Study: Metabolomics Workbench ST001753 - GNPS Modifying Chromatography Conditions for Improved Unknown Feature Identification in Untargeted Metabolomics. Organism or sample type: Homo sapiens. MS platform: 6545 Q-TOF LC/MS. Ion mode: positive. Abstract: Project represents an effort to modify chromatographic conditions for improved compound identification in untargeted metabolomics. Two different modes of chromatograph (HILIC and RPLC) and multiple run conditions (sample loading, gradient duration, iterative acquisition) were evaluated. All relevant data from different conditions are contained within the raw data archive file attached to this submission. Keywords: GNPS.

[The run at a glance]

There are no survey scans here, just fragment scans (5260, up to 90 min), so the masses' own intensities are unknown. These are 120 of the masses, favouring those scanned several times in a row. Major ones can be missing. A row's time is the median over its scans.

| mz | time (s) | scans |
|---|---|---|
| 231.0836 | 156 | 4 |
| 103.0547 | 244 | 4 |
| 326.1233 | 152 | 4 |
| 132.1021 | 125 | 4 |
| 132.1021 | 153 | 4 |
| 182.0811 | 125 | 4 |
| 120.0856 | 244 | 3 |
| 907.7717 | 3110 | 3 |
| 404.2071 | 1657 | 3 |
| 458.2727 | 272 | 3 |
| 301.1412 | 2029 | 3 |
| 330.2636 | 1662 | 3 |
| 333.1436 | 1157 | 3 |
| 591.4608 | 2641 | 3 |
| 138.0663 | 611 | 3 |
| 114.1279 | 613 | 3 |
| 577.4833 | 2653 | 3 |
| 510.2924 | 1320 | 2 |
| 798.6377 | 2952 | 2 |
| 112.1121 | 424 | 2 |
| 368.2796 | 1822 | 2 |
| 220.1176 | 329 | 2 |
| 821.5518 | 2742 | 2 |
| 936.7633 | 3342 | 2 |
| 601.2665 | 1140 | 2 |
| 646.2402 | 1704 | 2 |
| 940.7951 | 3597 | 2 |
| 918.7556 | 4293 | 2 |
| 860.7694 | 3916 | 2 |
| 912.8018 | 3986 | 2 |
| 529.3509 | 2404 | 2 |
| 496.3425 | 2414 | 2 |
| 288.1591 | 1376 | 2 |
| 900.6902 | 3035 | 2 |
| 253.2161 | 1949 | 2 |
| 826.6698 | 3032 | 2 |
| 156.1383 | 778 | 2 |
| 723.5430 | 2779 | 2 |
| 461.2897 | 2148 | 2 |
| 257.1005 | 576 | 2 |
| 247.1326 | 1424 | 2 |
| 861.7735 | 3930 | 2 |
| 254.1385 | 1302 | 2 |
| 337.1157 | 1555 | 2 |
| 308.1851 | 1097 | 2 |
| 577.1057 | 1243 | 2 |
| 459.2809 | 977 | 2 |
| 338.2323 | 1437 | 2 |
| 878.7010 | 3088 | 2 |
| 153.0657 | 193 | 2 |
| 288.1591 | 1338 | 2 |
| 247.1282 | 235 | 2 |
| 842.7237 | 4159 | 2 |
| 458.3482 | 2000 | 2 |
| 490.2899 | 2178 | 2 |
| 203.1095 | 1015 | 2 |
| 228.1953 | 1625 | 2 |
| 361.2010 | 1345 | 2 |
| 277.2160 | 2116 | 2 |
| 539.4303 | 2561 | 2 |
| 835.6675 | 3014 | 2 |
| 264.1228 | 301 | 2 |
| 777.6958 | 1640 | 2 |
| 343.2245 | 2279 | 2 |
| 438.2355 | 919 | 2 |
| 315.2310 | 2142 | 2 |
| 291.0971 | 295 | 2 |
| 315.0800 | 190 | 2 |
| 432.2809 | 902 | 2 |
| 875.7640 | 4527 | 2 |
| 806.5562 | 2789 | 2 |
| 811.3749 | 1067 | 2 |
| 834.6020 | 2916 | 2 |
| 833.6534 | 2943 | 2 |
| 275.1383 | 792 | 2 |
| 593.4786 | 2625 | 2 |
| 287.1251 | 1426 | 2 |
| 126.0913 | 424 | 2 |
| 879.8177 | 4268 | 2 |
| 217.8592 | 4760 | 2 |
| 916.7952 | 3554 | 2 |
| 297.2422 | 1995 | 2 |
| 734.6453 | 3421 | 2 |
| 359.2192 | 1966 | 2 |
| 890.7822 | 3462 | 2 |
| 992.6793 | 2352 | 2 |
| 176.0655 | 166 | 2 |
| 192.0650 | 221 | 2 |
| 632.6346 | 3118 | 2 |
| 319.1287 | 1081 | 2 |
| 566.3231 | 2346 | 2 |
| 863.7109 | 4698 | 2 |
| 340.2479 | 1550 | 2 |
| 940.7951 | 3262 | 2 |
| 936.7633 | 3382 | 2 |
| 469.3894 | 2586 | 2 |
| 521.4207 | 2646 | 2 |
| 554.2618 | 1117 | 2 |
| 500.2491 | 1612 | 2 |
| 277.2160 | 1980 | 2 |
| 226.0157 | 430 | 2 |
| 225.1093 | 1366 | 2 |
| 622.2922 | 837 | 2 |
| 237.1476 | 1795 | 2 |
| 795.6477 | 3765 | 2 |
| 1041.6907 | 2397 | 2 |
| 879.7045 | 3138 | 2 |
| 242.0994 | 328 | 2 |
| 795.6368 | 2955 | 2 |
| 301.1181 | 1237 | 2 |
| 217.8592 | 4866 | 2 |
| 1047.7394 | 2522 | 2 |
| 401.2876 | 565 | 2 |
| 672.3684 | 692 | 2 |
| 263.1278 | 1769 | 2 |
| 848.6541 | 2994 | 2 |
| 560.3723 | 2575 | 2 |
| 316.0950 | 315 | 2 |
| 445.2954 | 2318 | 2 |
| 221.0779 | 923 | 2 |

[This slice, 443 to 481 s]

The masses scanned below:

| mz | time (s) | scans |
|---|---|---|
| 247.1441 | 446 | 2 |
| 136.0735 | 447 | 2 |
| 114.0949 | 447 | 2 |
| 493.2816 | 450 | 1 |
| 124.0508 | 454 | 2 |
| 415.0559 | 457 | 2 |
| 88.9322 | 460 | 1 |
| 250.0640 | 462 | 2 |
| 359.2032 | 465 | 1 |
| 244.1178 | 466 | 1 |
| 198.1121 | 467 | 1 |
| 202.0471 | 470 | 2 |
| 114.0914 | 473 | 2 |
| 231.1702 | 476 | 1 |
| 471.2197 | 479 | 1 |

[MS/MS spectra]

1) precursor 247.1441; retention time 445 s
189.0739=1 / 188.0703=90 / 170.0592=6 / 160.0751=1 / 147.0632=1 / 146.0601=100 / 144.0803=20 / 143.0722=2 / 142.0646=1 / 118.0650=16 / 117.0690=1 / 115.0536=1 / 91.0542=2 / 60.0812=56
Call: Hypaphorine, C14H18N2O2, [M+H]+, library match (level 2). SMILES C[N+](C)(C)C(Cc1c[nH]c2ccccc12)C(=O)[O-].
Fragment ions: m/z 60.0812 C3H10N+ protonated trimethylamine | m/z 118.0650 C8H8N+ loss of C6H11NO2 | m/z 144.0803 C10H10N+ loss of C4H9NO2 | m/z 146.0601 C9H8NO+ loss of C5H11NO | m/z 170.0592 C11H8NO+ | m/z 188.0703 C11H10NO2+ loss of C3H9N

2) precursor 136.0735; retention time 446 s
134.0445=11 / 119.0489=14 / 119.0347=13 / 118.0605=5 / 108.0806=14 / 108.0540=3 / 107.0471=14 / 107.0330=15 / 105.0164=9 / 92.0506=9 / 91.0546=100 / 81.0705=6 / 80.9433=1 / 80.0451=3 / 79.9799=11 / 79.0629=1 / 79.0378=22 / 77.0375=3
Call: Composition C6H11NNaO+; not identified further. Another ion of the same compound would help confirm this.

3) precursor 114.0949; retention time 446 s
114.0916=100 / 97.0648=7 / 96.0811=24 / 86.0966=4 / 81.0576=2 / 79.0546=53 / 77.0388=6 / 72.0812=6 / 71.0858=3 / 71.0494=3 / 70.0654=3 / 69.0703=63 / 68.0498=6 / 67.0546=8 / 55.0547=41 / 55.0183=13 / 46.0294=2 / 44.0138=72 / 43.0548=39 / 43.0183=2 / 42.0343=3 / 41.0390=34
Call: Not annotated.

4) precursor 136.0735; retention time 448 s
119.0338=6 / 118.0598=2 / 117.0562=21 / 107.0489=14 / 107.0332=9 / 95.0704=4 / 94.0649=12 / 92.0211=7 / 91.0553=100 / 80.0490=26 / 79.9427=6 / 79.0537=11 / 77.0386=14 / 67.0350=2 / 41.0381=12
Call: Composition C6H11NNaO+; not identified further. Another ion of the same compound would help confirm this.

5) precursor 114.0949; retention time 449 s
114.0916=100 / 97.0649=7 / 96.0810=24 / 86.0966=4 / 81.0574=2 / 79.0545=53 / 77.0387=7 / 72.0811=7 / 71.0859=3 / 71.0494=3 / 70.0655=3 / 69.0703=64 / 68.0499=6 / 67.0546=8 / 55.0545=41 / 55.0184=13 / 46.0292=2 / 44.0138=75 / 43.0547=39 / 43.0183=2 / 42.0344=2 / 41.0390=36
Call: Not annotated.

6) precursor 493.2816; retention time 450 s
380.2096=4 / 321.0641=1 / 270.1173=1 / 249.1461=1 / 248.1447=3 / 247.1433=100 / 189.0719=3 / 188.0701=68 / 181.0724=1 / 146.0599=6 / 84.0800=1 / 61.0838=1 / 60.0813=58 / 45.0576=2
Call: Comes out with scan 1, and together they fit one molecule, C14H18N2O2, as [M+H]+ there and [2M+H]+ here. That would make the ion C28H37N4O4+.
Fragment ions: m/z 60.0813 C3H10N+ | m/z 146.0599 C9H8NO+ | m/z 188.0701 C11H10NO2+ | m/z 247.1433 C14H19N2O2+

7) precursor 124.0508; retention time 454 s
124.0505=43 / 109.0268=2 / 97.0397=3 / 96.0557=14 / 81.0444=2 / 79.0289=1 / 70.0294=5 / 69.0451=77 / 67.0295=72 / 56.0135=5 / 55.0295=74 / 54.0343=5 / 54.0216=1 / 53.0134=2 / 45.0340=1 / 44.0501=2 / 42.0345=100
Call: Ion C5H6N3O+, likely [M+H]+ of C5H5N3O; structure open. Confidence 0.99.
Fragment ions: m/z 42.0345 C2H4N+ loss of C3H2N2O | m/z 54.0343 C3H4N+ loss of C2H2N2O | m/z 55.0295 C2H3N2+ loss of C3H3NO | m/z 56.0135 C2H2NO+ loss of C3H4N2 | m/z 67.0295 C3H3N2+ loss of C2H3NO | m/z 69.0451 C3H5N2+ loss of C2HNO | m/z 70.0294 C3H4NO+ loss of C2H2N2 | m/z 96.0557 C4H6N3+ loss of CO | m/z 124.0505 C5H6N3O+ (precursor)

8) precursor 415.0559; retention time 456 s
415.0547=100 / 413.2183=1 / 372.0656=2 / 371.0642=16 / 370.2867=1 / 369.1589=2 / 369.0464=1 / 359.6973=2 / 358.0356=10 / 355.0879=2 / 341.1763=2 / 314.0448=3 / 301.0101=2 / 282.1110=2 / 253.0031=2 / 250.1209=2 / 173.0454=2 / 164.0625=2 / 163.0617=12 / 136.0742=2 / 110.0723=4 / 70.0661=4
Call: Mass differences fit CO2 to 371.0642, C6H10O5 to 253.0031.

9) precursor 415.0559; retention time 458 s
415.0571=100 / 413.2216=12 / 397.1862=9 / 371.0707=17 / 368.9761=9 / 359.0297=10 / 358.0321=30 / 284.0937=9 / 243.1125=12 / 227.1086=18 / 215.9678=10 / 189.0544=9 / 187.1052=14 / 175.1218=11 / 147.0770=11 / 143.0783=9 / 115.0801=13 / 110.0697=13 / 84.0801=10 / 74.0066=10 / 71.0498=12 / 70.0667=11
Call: Low-mass fragments fit 84.0801 C5H10N+. Commonly read as 84.0801 (lysine or pipecolate immonium), though other structures fit.

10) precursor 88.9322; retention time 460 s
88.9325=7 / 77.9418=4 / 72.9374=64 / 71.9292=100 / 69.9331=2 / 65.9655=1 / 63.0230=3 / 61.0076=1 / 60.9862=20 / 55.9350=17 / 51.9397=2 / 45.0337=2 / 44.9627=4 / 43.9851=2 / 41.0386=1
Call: Reads as inorganic or metal-containing ion. Confidence 0.80.

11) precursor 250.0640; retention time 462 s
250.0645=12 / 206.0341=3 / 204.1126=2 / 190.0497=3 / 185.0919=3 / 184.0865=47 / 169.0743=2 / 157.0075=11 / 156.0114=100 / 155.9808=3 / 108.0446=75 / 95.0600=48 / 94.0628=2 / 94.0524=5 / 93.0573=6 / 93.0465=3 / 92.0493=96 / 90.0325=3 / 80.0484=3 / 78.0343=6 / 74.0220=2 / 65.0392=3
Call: Neutral formula C11H11N3O2S ([M+H]+); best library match Sulfapyridine, SMILES c1(S(=O)(=O)Nc2ccccn2)ccc(N)cc1.
Fragment ions: m/z 65.0392 C5H5+ loss of C6H7N3O2S | m/z 92.0493 C6H6N+ loss of C5H6N2O2S | m/z 95.0600 C5H7N2+ loss of C6H5NO2S | m/z 108.0446 C6H6NO+ loss of C5H6N2OS | m/z 156.0114 C6H6NO2S+ loss of C5H6N2 | m/z 184.0865 C11H10N3+ loss of H2O2S | m/z 250.0645 C11H12N3O2S+ (precursor)

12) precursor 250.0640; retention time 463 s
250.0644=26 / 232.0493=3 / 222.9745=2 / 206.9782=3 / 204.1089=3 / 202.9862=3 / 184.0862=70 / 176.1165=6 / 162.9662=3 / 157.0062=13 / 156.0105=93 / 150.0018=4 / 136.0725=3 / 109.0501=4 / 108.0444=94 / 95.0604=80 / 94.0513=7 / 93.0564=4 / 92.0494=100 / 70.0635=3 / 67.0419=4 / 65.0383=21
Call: Putatively Sulfapyridine (C11H11N3O2S, [M+H]+): Nc1ccc(S(=O)(=O)Nc2ccccn2)cc1.
Fragment ions: m/z 65.0383 C5H5+ loss of C6H7N3O2S | m/z 92.0494 C6H6N+ loss of C5H6N2O2S | m/z 95.0604 C5H7N2+ loss of C6H5NO2S | m/z 108.0444 C6H6NO+ loss of C5H6N2OS | m/z 156.0105 C6H6NO2S+ loss of C5H6N2 | m/z 157.0062 C5H5N2O2S+ loss of C6H7N | m/z 184.0862 C11H10N3+ loss of H2O2S | m/z 250.0644 C11H12N3O2S+ (precursor)

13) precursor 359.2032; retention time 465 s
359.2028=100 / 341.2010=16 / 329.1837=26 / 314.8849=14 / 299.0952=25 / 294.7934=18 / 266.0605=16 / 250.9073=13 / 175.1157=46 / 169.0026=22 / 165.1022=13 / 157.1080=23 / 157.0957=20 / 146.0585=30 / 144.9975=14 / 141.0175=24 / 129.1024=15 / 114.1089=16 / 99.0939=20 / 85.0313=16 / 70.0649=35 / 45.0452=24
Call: Low-mass fragments fit 157.1080 C6H13N4O+, 129.1024 C6H13N2O+, 70.0649 C4H8N+. Commonly read as 70.0649 (proline immonium), though other structures fit.

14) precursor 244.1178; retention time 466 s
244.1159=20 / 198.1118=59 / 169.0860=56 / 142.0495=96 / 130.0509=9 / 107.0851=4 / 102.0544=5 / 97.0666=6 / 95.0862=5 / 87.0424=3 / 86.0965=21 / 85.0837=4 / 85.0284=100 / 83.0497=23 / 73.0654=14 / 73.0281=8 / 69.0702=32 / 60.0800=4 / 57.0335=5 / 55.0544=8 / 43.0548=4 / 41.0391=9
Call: Ion C11H18NO5+, likely [M+H]+ of C11H17NO5; structure open. Confidence 0.81.
Ranked candidates for C11H17NO5 [M+H]+: 0.37 CC(C)CC(C(=O)O)N1CC(C(=O)O)CC1=O | 0.05 CCC(C)C(C(=O)O)N1CC(C(=O)O)CC1=O | 0.58 none of these
Fragment ions: m/z 41.0391 C3H5+ | m/z 55.0544 C4H7+ loss of C7H11NO5 | m/z 57.0335 C3H5O+ loss of C8H13NO4 | m/z 60.0800 C3H10N+ loss of C8H8O5 | m/z 69.0702 C5H9+ loss of C6H9NO5 | m/z 73.0281 C3H5O2+ loss of C8H13NO3 | m/z 73.0654 C4H9O+ loss of C7H9NO4 | m/z 83.0497 C5H7O+ loss of C6H11NO4 | m/z 85.0284 C4H5O2+ loss of C7H13NO3 | m/z 86.0965 C5H12N+ loss of C6H6O5 | m/z 95.0862 C7H11+ loss of C4H7NO5 | m/z 102.0544 C4H8NO2+ loss of C7H10O3 | m/z 142.0495 C6H8NO3+ loss of C5H10O2 | m/z 169.0860 C9H13O3+ loss of C2H5NO2 | m/z 198.1118 C10H16NO3+ loss of CH2O2 | m/z 244.1159 C11H18NO5+ (precursor)

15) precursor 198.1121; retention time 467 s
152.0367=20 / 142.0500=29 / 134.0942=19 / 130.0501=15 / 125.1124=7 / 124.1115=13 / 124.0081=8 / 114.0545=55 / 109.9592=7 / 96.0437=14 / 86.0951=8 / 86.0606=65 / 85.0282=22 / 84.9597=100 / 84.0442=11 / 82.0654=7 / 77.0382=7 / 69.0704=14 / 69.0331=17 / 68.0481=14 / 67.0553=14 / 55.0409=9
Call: Best ion formula, uncertain: C10H16NO3+. Confidence 0.54.
Fragment ions: m/z 69.0331 C4H5O+ loss of C6H11NO2 | m/z 69.0704 C5H9+ loss of C5H7NO3 | m/z 77.0382 C6H5+ loss of C4H11NO3 | m/z 82.0654 C5H8N+ loss of C5H8O3 | m/z 84.0442 C4H6NO+ loss of C6H10O2 | m/z 85.0282 C4H5O2+ loss of C6H11NO | m/z 86.0606 C4H8NO+ loss of C6H8O2 | m/z 96.0437 C5H6NO+ loss of C5H10O2 | m/z 114.0545 C5H8NO2+ loss of C5H8O | m/z 124.1115 C8H14N+ loss of C2H2O3 | m/z 130.0501 C5H8NO3+ loss of C5H8 | m/z 142.0500 C6H8NO3+ loss of C4H8

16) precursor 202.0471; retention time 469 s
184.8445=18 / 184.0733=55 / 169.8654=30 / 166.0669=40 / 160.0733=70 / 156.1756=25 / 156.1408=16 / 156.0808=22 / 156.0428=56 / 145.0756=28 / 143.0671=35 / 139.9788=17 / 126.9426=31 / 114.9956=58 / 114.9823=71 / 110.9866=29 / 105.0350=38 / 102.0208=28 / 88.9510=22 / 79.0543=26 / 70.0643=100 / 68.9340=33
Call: Low-mass fragments fit 79.0543 C6H7+.

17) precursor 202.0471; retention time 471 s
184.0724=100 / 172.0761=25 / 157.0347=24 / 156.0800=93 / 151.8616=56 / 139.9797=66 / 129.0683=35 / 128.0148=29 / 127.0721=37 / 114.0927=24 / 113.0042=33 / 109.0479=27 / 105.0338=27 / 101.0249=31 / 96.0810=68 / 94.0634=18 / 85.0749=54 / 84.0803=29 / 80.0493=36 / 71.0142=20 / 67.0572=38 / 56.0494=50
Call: Low-mass fragments fit 80.0493 C5H6N+, 56.0494 C3H6N+.

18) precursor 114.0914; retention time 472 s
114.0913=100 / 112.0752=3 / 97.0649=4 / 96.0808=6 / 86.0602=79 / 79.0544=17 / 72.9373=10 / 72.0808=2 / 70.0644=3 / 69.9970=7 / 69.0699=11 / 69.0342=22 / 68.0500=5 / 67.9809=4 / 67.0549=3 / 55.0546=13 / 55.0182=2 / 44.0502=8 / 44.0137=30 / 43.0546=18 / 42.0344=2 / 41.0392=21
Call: C6H11NO, [M+H]+: 1-Ethyl-2-pyrrolidinone or an isomer (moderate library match). CCN1CCCC1=O.
Fragment ions: m/z 41.0392 C3H5+ loss of C3H7NO | m/z 43.0546 C3H7+ loss of C3H5NO | m/z 44.0137 CH2NO+ loss of C5H10 | m/z 55.0546 C4H7+ loss of C2H5NO | m/z 68.0500 C4H6N+ loss of C2H6O | m/z 69.0342 C4H5O+ loss of C2H7N | m/z 86.0602 C4H8NO+ loss of C2H4 | m/z 114.0913 C6H12NO+ (precursor)

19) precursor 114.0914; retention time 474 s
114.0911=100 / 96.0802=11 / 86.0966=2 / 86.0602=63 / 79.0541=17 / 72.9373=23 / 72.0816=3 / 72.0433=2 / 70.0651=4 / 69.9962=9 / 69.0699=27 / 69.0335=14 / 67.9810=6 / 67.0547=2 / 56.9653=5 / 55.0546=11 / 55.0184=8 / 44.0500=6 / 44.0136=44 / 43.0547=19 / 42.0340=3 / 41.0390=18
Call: Composition C6H12NO+; not identified further. Confidence 1.00.
Fragment ions: m/z 41.0390 C3H5+ loss of C3H7NO | m/z 42.0340 C2H4N+ loss of C4H8O | m/z 43.0547 C3H7+ loss of C3H5NO | m/z 44.0136 CH2NO+ loss of C5H10 | m/z 44.0500 C2H6N+ loss of C4H6O | m/z 55.0184 C3H3O+ loss of C3H9N | m/z 55.0546 C4H7+ loss of C2H5NO | m/z 69.0335 C4H5O+ loss of C2H7N | m/z 69.0699 C5H9+ loss of CH3NO | m/z 70.0651 C4H8N+ loss of C2H4O | m/z 72.0816 C4H10N+ loss of C2H2O | m/z 79.0541 C6H7+ loss of H2O + NH3 | m/z 86.0602 C4H8NO+ loss of C2H4 | m/z 96.0802 C6H10N+ loss of H2O | m/z 114.0911 C6H12NO+ (precursor)

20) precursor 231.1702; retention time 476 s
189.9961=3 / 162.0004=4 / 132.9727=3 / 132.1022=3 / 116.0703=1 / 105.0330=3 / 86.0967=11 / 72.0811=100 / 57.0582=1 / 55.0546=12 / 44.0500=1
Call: Tentatively Valylleucine, CC(C)CC(NC(=O)C(N)C(C)C)C(=O)O or a related isomer (C11H22N2O3, [M+H]+). Confidence 0.59. Class: Carboxylic acids and derivatives.
Fragment ions: m/z 55.0546 C4H7+ loss of C7H16N2O3 | m/z 72.0811 C4H10N+ loss of C7H13NO3 | m/z 86.0967 C5H12N+ loss of C6H11NO3

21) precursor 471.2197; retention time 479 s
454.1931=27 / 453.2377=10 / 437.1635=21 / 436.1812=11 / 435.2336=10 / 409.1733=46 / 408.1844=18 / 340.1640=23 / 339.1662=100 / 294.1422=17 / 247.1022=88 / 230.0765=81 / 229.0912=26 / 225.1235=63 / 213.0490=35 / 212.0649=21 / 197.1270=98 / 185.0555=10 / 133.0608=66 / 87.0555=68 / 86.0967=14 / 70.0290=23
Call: Composition C19H31N6O8+; not identified further. Confidence 0.99.
Fragment ions: m/z 70.0290 C3H4NO+ | m/z 86.0967 C5H12N+ | m/z 87.0555 C3H7N2O+ | m/z 133.0608 C4H9N2O3+ | m/z 185.0555 C7H9N2O4+ | m/z 197.1270 C8H15N5O+• | m/z 212.0649 C6H8N6O3+• | m/z 213.0490 C6H7N5O4+• | m/z 225.1235 C11H17N2O3+ | m/z 229.0912 C7H17O8+ | m/z 230.0765 C8H12N3O5+ | m/z 247.1022 C8H15N4O5+ | m/z 339.1662 C15H23N4O5+ loss of C4H8N2O3 | m/z 340.1640 C17H20N6O2+• | m/z 436.1812 C19H26N5O7+ loss of H2O + NH3 | m/z 454.1931 C19H28N5O8+ loss of NH3

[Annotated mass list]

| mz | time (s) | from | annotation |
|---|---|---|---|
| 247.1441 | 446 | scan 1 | putatively Hypaphorine, C14H18N2O2 [M+H]+ |
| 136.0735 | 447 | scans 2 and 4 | probably C6H11NNaO+ |
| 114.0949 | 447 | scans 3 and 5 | unknown |
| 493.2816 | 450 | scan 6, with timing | probably [2M+H]+ of the molecule that gives 247.1441 (putatively Hypaphorine) |
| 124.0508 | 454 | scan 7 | probably C5H5N3O [M+H]+ |
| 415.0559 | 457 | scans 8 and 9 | unknown |
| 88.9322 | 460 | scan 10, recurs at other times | probably an inorganic or metal-containing ion (perhaps background, or a peak's tail) |
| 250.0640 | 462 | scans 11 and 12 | putatively Sulfapyridine, C11H11N3O2S [M+H]+, often an added standard |
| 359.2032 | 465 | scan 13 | unknown |
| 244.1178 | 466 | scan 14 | probably C11H17NO5 [M+H]+ |
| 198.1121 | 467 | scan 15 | tentatively C10H16NO3+ |
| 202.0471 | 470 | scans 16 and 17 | unknown |
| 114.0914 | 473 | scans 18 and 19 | tentatively 1-Ethyl-2-pyrrolidinone or an isomer, C6H11NO [M+H]+, usually a lab contaminant |
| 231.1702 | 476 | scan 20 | tentatively Valylleucine or an isomer, C11H22N2O3 [M+H]+ |
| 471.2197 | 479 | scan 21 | C19H31N6O8+ |

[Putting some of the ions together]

- At 446 s, 2 masses probably come from one molecule, putatively Hypaphorine (C14H18N2O2): 247.1441 [M+H]+ and 493.2816 [2M+H]+.